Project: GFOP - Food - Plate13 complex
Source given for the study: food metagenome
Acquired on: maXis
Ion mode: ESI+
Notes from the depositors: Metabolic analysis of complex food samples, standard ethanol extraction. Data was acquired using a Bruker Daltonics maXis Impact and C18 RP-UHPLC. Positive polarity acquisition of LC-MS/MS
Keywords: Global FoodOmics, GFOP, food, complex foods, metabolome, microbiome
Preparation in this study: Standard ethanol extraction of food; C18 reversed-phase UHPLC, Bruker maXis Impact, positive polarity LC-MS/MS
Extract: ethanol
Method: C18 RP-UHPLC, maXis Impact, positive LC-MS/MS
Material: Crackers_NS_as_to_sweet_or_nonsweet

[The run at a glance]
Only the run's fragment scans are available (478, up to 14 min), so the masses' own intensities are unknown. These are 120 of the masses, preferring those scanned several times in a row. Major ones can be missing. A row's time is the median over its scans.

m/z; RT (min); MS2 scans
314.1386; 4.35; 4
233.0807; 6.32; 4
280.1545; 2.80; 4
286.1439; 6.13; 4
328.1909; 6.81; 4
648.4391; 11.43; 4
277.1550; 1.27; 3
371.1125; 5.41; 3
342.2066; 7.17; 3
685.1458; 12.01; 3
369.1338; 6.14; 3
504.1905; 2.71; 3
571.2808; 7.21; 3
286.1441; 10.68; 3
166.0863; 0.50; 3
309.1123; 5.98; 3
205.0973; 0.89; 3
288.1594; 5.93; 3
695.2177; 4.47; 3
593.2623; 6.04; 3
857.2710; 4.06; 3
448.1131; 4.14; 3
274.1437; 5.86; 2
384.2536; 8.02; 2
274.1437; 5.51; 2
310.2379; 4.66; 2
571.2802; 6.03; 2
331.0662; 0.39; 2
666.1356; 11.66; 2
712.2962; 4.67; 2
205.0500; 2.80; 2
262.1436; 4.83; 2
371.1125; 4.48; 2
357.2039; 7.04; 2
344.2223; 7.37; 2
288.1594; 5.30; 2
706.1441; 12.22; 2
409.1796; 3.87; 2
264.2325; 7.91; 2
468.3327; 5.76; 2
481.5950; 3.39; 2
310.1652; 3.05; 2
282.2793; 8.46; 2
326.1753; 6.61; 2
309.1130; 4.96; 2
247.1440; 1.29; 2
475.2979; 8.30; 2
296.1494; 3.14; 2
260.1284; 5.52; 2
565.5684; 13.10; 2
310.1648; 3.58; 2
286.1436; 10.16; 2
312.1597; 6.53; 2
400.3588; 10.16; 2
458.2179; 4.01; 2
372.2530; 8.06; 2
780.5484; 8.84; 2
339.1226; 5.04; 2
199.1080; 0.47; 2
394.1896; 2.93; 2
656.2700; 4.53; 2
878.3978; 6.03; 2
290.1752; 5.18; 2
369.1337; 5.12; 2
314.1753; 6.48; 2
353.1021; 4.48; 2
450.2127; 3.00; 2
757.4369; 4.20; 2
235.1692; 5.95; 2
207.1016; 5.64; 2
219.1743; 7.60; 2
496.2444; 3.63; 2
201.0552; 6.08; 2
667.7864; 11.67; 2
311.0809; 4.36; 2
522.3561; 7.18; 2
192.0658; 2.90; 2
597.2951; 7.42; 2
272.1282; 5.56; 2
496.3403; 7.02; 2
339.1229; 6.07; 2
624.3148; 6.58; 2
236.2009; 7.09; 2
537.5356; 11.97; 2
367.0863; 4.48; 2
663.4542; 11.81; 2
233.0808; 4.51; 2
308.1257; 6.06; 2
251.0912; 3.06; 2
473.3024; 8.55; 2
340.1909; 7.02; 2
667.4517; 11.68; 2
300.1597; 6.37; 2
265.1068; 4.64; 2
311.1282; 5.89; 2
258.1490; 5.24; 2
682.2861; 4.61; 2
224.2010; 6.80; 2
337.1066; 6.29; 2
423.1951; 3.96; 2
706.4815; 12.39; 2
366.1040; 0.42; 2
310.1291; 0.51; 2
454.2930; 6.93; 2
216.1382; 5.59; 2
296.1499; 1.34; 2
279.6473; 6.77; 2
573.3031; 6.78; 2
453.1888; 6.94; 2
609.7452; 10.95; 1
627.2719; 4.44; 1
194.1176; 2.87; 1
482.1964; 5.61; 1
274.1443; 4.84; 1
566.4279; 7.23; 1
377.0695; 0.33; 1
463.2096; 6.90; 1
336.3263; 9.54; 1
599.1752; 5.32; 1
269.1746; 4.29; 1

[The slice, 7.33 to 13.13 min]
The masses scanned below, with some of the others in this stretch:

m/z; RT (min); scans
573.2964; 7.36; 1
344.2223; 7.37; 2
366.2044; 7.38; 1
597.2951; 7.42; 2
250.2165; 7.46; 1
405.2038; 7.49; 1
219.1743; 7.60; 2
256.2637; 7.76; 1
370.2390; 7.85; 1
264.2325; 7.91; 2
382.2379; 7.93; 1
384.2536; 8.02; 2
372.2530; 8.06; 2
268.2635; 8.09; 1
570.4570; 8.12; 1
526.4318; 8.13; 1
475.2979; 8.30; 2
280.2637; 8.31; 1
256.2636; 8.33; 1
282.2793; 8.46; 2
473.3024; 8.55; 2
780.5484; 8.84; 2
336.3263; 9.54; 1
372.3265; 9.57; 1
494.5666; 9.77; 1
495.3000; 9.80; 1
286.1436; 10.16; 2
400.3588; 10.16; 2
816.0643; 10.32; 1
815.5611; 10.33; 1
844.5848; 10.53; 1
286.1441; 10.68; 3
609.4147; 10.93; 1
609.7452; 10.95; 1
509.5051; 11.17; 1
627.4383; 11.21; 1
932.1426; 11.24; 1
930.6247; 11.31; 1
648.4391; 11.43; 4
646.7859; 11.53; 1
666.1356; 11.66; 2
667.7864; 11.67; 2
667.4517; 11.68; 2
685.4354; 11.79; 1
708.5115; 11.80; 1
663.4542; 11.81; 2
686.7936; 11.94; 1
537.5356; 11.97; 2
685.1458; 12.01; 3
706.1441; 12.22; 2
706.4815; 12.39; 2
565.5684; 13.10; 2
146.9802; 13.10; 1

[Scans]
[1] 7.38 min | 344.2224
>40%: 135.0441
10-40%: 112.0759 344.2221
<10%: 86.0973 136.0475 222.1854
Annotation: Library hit: Piperolein B; C21H29NO3; [M+H]+; O=C(CCCCCCC=Cc1ccc2c(c1)OCO2)N1CCCCC1. Class: Benzodioxoles.
Assigned peaks: 344.2221: C21H30NO3+ precursor; 222.1854: C14H24NO+ (piece *C=CCCCCCCC(=O)N1CCCCC1); 135.0441: C8H7O2+; 112.0759: C6H10NO+ (piece *C(=O)N1CCCCC1); 86.0973: C5H12N+ (piece *N1CCCCC1)

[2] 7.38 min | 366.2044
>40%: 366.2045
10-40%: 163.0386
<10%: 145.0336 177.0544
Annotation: Elutes with scan 1, and together they fit one molecule, C21H29NO3, as [M+H]+ there and [M+Na]+ here. [M+Na]+ of C21H29NO3, probably Piperolein B, O=C(CCCCCCC=Cc1ccc2c(c1)OCO2)N1CCCCC1. (p = 0.76). Likely class: Benzodioxoles. This ion alone may not settle the call.
Assigned peaks: 366.2045: C21H29NNaO3+ precursor; 177.0544: C10H9O3+; 163.0386: C9H7O3+

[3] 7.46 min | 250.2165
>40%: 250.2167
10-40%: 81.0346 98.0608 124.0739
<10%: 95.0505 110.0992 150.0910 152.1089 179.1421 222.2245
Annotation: Fragments with one fitting formula: 150.0910 C9H12NO+.

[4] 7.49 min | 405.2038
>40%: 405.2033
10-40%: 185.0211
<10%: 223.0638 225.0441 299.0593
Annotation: Likely formula C24H30O4 ([M+Na]+, ion C24H30NaO4+).

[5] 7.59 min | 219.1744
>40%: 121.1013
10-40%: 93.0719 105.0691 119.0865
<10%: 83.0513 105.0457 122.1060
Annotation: Best ion formula, uncertain: C15H23O+. The call may need more than this one scan. (p = 0.70).
Chance of each structure for C15H22O [M+H]+: Curlone, C=C1C=CC(C(C)CC(=O)C=C(C)C)CC1: 0.27; none of these: 0.73
Assigned peaks: 121.1013: C9H13+ (loss of C6H10O); 119.0865: C9H11+; 105.0691: C8H9+

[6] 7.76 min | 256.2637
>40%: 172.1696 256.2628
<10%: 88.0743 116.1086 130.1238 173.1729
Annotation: Best ion formula, uncertain: C16H34NO+. The call may need more than this one scan. (p = 0.80).
Assigned peaks: 256.2628: C16H34NO+ precursor; 172.1696: C10H22NO+ (loss of C6H12)

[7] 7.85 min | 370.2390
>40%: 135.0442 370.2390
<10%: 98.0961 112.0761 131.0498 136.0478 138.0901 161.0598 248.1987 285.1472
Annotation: Fragments with one fitting formula: 112.0761 C6H10NO+, 98.0961 C6H12N+.

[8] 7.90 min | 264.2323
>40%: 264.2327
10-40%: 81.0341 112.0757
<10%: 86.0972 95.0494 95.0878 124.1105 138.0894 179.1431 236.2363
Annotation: Fragments with one fitting formula: 112.0757 C6H10NO+, 95.0494 C6H7O+, 81.0341 C5H5O+.

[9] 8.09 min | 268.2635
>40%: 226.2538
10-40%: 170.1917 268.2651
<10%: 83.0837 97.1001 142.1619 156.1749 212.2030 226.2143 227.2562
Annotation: Best ion formula, uncertain: C17H34NO+. The call may need more than this one scan. (p = 0.82).
Assigned peaks: 268.2651: C17H34NO+ precursor; 226.2538: C15H32N+ (loss of C2H2O); 156.1749: C10H22N+

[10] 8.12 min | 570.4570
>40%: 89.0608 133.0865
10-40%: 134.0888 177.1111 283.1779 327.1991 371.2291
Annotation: Best ion formula, uncertain: C29H64NO9+. The call may need more than this one scan. (p = 0.70).
Assigned peaks: 371.2291: C16H35O9+; 283.1779: C15H25NO4+•; 133.0865: C6H13O3+

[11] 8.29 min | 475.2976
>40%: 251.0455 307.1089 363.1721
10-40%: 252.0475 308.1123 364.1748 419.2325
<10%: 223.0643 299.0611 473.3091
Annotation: Tentatively bis(2,4-ditert-butylphenyl) hydrogen phosphate, CC(C)(C)c1ccc(OP(=O)(O)Oc2ccc(C(C)(C)C)cc2C(C)(C)C)c(C(C)(C)C)c1 (C28H43O4P, [M+H]+). (p = 0.54). Likely class: Organic phosphoric acids and derivatives. A better scan would help confirm this.
Chance of each structure for C28H43O4P [M+H]+: bis(2,4-ditert-butylphenyl) hydrogen phosphate, CC(C)(C)c1ccc(OP(=O)(O)Oc2ccc(C(C)(C)C)cc2C(C)(C)C)c(C(C)(C)C)c1: 0.54; none of these: 0.46
Assigned peaks: 363.1721: C20H28O4P+; 307.1089: C16H20O4P+

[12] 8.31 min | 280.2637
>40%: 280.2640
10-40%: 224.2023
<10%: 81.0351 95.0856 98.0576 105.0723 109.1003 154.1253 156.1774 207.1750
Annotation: Ion formula C18H34NO+; adduct and structure open.

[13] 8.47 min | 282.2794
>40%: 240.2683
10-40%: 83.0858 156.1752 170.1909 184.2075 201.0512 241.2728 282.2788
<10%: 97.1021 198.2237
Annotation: Likely formula C18H35NO ([M+H]+, ion C18H36NO+). (p = 0.76). Likely class: Fatty Acyls. A better scan would help confirm this.
Assigned peaks: 282.2788: C18H36NO+ precursor; 240.2683: C16H34N+ (loss of C2H2O); 170.1909: C11H24N+; 156.1752: C10H22N+; 97.1021: C7H13+; 83.0858: C6H11+

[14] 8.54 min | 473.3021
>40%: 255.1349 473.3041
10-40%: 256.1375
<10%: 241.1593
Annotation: Best ion formula, uncertain: C30H42NaO3+. (p = 0.58).
Assigned peaks: 473.3041: C30H42NaO3+ precursor; 255.1349: C15H20NaO2+; 241.1593: C17H21O+

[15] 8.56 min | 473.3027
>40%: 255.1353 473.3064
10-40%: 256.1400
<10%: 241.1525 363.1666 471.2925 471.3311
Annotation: Best ion formula, uncertain: C30H42NaO3+. (p = 0.58).
Assigned peaks: 473.3064: C30H42NaO3+ precursor; 255.1353: C15H20NaO2+

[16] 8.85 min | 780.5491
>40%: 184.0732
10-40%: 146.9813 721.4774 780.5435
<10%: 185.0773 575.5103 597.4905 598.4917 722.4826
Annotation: Best ion formula, uncertain: C42H80NNaO8P+. (p = 0.62). Likely class: Glycerophospholipids.
Assigned peaks: 780.5435: C42H80NNaO8P+ precursor; 721.4774: C39H71NaO8P+ (loss of C3H9N); 146.9813: C2H5NaO4P+

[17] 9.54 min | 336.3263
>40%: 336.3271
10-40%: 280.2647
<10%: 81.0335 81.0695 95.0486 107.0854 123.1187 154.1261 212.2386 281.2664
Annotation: Probably FA 18:2 amide of isobutylamine, C22H41NO, as [M+H]+. (p = 0.72).
Assigned peaks: 336.3271: C22H42NO+ precursor; 280.2647: C18H34NO+ (loss of C4H8); 107.0854: C8H11+; 95.0486: C6H7O+; 81.0695: C6H9+; 81.0335: C5H5O+

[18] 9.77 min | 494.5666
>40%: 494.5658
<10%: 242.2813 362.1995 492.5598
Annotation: Best ion formula, uncertain: C34H72N+.

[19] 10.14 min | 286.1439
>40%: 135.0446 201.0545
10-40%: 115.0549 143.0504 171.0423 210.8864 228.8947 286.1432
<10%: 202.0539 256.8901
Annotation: Best ion formula, uncertain: C17H20NO3+. The call may need more than this one scan. (p = 0.75).
Assigned peaks: 286.1432: C17H20NO3+ precursor; 201.0545: C12H9O3+ (loss of C5H11N); 135.0446: C8H7O2+; 115.0549: C9H7+

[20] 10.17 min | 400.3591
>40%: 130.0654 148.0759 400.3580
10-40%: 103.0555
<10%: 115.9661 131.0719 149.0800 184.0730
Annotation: Best ion formula, uncertain: C27H46NO+. A better scan would help confirm this. (p = 0.81).
Chance of each structure for C27H45NO [M+H]+: 3-octadecylimino-1,2-dihydroinden-4-ol, CCCCCCCCCCCCCCCCCCN=C1CCc2cccc(O)c21: 0.16; none of these: 0.84
Assigned peaks: 400.3580: C27H46NO+ precursor; 148.0759: C9H10NO+; 130.0654: C9H8N+

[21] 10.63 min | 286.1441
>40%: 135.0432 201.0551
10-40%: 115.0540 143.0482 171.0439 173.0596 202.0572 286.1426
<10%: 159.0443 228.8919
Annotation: Ion formula C17H20NO3+; adduct and structure open. (p = 0.98). Likely class: Benzodioxoles. A better scan would help confirm this.
Assigned peaks: 286.1426: C17H20NO3+ precursor; 201.0551: C12H9O3+ (loss of C5H11N); 173.0596: C11H9O2+; 171.0439: C11H7O2+; 159.0443: C10H7O2+; 135.0432: C8H7O2+; 115.0540: C9H7+

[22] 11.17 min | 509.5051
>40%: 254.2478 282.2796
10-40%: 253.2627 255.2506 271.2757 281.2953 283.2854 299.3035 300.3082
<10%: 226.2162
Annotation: [M+H]+ of C32H64N2O2; a weak lead is N-[2-(tetradecanoylamino)ethyl]hexadecanamide, CCCCCCCCCCCCCCCC(=O)NCCNC(=O)CCCCCCCCCCCCC or something close to it. (p = 0.50). Likely class: Fatty Acyls.
Assigned peaks: 282.2796: C18H36NO+; 281.2953: C18H37N2+; 254.2478: C16H32NO+; 226.2162: C14H28NO+

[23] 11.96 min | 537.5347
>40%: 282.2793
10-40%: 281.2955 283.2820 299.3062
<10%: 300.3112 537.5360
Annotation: [M+H]+ of C34H68N2O2; a weak lead is N-[2-(hexadecanoylamino)ethyl]hexadecanamide, CCCCCCCCCCCCCCCC(=O)NCCNC(=O)CCCCCCCCCCCCCCC or something close to it. (p = 0.68). Likely class: Fatty Acyls.
Assigned peaks: 537.5360: C34H69N2O2+ precursor; 299.3062: C18H39N2O+; 282.2793: C18H36NO+; 281.2955: C18H37N2+

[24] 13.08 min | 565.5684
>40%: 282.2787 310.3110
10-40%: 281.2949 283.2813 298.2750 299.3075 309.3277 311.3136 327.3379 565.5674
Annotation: [M+H]+ of C36H72N2O2; a weak lead is N-[2-(hexadecanoylamino)ethyl]octadecanamide, CCCCCCCCCCCCCCCCCC(=O)NCCNC(=O)CCCCCCCCCCCCCCC or something close to it. (p = 0.65). Likely class: Fatty Acyls.
Assigned peaks: 565.5674: C36H73N2O2+ precursor; 327.3379: C20H43N2O+; 310.3110: C20H40NO+; 309.3277: C20H41N2+; 298.2750: C18H36NO2+; 282.2787: C18H36NO+; 281.2949: C18H37N2+

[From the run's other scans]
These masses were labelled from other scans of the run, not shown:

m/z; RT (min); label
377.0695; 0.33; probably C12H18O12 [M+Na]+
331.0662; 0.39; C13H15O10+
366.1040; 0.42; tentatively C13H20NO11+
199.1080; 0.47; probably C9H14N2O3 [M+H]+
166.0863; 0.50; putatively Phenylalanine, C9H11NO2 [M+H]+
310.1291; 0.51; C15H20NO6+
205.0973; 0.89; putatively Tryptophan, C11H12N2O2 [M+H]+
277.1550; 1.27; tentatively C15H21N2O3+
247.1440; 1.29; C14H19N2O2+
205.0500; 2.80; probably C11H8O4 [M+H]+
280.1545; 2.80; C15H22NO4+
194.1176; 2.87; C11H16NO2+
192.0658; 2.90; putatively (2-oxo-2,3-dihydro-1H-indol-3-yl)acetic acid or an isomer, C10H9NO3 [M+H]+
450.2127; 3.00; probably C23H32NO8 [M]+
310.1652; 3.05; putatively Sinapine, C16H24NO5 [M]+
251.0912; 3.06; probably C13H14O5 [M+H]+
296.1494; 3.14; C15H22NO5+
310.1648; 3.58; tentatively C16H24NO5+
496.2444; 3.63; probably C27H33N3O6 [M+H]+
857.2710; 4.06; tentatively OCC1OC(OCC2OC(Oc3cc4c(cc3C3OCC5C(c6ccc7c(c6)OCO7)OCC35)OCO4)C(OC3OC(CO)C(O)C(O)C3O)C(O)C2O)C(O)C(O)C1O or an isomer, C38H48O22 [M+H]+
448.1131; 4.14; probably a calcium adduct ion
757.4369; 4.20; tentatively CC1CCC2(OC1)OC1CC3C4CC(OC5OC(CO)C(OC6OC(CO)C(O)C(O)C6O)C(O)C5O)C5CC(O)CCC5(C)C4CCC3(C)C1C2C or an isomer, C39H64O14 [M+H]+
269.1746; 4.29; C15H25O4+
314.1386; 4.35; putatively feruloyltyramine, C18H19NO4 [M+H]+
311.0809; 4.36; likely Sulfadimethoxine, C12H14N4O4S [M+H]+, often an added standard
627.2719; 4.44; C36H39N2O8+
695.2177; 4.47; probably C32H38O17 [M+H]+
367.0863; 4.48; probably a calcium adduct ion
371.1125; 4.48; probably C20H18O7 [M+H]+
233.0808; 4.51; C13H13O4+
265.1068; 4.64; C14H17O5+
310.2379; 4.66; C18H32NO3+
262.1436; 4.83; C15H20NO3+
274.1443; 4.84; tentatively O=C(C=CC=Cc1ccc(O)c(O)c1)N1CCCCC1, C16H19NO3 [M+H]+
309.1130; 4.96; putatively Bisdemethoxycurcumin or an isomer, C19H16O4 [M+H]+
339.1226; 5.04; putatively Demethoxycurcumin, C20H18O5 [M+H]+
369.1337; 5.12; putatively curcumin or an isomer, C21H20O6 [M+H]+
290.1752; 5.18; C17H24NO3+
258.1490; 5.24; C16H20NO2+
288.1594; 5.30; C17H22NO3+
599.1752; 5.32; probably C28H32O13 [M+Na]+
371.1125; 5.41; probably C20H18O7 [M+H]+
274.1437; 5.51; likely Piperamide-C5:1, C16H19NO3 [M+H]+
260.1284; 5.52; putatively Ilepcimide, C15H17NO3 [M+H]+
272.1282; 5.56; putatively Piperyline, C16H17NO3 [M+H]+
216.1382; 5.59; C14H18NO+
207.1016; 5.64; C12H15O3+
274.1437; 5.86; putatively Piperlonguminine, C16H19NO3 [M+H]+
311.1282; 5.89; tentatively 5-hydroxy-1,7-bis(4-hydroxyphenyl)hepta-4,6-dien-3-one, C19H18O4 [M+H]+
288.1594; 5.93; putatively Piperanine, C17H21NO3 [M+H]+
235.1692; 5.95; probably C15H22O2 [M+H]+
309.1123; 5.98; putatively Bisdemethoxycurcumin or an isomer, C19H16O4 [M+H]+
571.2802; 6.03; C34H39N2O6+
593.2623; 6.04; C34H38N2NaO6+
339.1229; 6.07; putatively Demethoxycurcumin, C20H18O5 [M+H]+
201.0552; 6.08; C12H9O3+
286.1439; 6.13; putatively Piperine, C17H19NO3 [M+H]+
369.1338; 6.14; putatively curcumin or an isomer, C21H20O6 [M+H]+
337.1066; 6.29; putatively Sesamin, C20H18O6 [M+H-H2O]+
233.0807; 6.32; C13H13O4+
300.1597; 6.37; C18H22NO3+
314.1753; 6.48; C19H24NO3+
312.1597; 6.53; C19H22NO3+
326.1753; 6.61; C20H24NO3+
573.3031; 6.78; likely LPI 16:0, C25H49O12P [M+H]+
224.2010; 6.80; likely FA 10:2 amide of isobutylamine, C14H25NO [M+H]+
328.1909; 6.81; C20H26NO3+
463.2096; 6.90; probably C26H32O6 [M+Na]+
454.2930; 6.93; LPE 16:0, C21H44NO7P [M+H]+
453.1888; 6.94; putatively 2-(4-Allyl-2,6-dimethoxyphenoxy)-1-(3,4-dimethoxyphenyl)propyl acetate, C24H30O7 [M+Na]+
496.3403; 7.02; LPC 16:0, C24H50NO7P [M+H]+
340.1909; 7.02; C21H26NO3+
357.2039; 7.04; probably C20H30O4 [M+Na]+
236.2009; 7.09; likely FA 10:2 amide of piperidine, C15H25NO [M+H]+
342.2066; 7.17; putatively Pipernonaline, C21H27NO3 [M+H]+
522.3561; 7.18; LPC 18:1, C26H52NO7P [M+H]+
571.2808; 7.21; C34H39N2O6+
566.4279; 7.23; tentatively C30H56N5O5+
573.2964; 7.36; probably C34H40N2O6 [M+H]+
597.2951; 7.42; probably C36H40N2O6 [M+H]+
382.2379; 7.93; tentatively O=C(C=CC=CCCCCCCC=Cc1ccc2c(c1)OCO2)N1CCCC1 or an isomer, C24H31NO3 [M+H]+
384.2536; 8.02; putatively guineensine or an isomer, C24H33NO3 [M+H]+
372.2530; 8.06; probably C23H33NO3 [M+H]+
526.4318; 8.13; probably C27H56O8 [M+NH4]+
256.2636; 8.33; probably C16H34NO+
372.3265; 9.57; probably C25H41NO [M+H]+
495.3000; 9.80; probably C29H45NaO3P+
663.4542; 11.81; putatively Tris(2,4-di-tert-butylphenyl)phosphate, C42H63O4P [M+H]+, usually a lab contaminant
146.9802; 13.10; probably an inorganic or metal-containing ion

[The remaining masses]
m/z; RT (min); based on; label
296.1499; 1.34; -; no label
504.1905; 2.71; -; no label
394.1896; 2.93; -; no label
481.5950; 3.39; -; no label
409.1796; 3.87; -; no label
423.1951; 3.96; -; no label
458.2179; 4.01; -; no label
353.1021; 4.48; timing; probably [M+H-H2O]+ of the molecule that gives 371.1125 (C20H18O7)
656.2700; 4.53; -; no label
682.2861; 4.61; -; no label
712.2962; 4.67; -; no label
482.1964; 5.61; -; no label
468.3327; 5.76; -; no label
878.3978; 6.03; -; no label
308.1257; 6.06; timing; probably [M+Na]+ of the molecule that gives 286.1439 (putatively Piperine)
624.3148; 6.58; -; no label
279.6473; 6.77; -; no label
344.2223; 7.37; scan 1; putatively Piperolein B, C21H29NO3 [M+H]+
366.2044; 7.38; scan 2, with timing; probably [M+Na]+ of the molecule that gives 344.2223 (putatively Piperolein B)
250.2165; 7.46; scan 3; no label
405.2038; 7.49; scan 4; probably C24H30O4 [M+Na]+
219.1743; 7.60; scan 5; tentatively C15H23O+
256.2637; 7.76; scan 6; tentatively C16H34NO+
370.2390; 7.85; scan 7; no label
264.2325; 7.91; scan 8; no label
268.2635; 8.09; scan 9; tentatively C17H34NO+
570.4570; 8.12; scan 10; tentatively C29H64NO9+
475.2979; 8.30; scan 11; tentatively bis(2,4-ditert-butylphenyl) hydrogen phosphate, C28H43O4P [M+H]+, usually a lab contaminant
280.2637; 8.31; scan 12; probably C18H34NO+
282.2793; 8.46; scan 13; probably C18H35NO [M+H]+
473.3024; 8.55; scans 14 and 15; tentatively C30H42NaO3+
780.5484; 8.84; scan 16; tentatively C42H80NNaO8P+
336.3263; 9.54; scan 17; likely FA 18:2 amide of isobutylamine, C22H41NO [M+H]+
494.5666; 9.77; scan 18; tentatively C34H72N+
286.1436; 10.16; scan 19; tentatively C17H20NO3+
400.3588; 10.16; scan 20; tentatively C27H46NO+
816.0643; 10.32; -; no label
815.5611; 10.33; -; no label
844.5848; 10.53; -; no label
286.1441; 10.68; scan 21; probably C17H20NO3+
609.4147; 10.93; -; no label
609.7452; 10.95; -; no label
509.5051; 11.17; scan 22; tentatively N-[2-(tetradecanoylamino)ethyl]hexadecanamide or an isomer, C32H64N2O2 [M+H]+, usually a lab contaminant
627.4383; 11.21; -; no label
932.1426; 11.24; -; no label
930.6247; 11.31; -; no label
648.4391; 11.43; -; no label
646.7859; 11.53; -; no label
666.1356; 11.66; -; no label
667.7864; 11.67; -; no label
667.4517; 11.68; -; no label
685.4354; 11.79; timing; probably [M+Na]+ of the molecule that gives 663.4542 (putatively Tris(2,4-di-tert-butylphenyl)phosphate), usually a lab contaminant
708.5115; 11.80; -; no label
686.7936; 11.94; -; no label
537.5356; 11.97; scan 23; tentatively N-[2-(hexadecanoylamino)ethyl]hexadecanamide or an isomer, C34H68N2O2 [M+H]+, usually a lab contaminant
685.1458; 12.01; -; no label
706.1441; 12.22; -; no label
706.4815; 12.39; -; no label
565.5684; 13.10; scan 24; tentatively N-[2-(hexadecanoylamino)ethyl]octadecanamide or an isomer, C36H72N2O2 [M+H]+, usually a lab contaminant

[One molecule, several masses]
- At 4.48 min, 2 masses probably come from one molecule, C20H18O7: 371.1125 [M+H]+ and 353.1021 [M+H-H2O]+.
- At 6.13 min, 2 masses probably come from one molecule, putatively Piperine (C17H19NO3): 286.1439 [M+H]+ and 308.1257 [M+Na]+.
- At 7.37 min, 2 masses probably come from one molecule, putatively Piperolein B (C21H29NO3): 344.2223 [M+H]+ and 366.2044 [M+Na]+.
- At 11.81 min, 2 masses probably come from one molecule, putatively Tris(2,4-di-tert-butylphenyl)phosphate (C42H63O4P), usually a lab contaminant: 663.4542 [M+H]+ and 685.4354 [M+Na]+.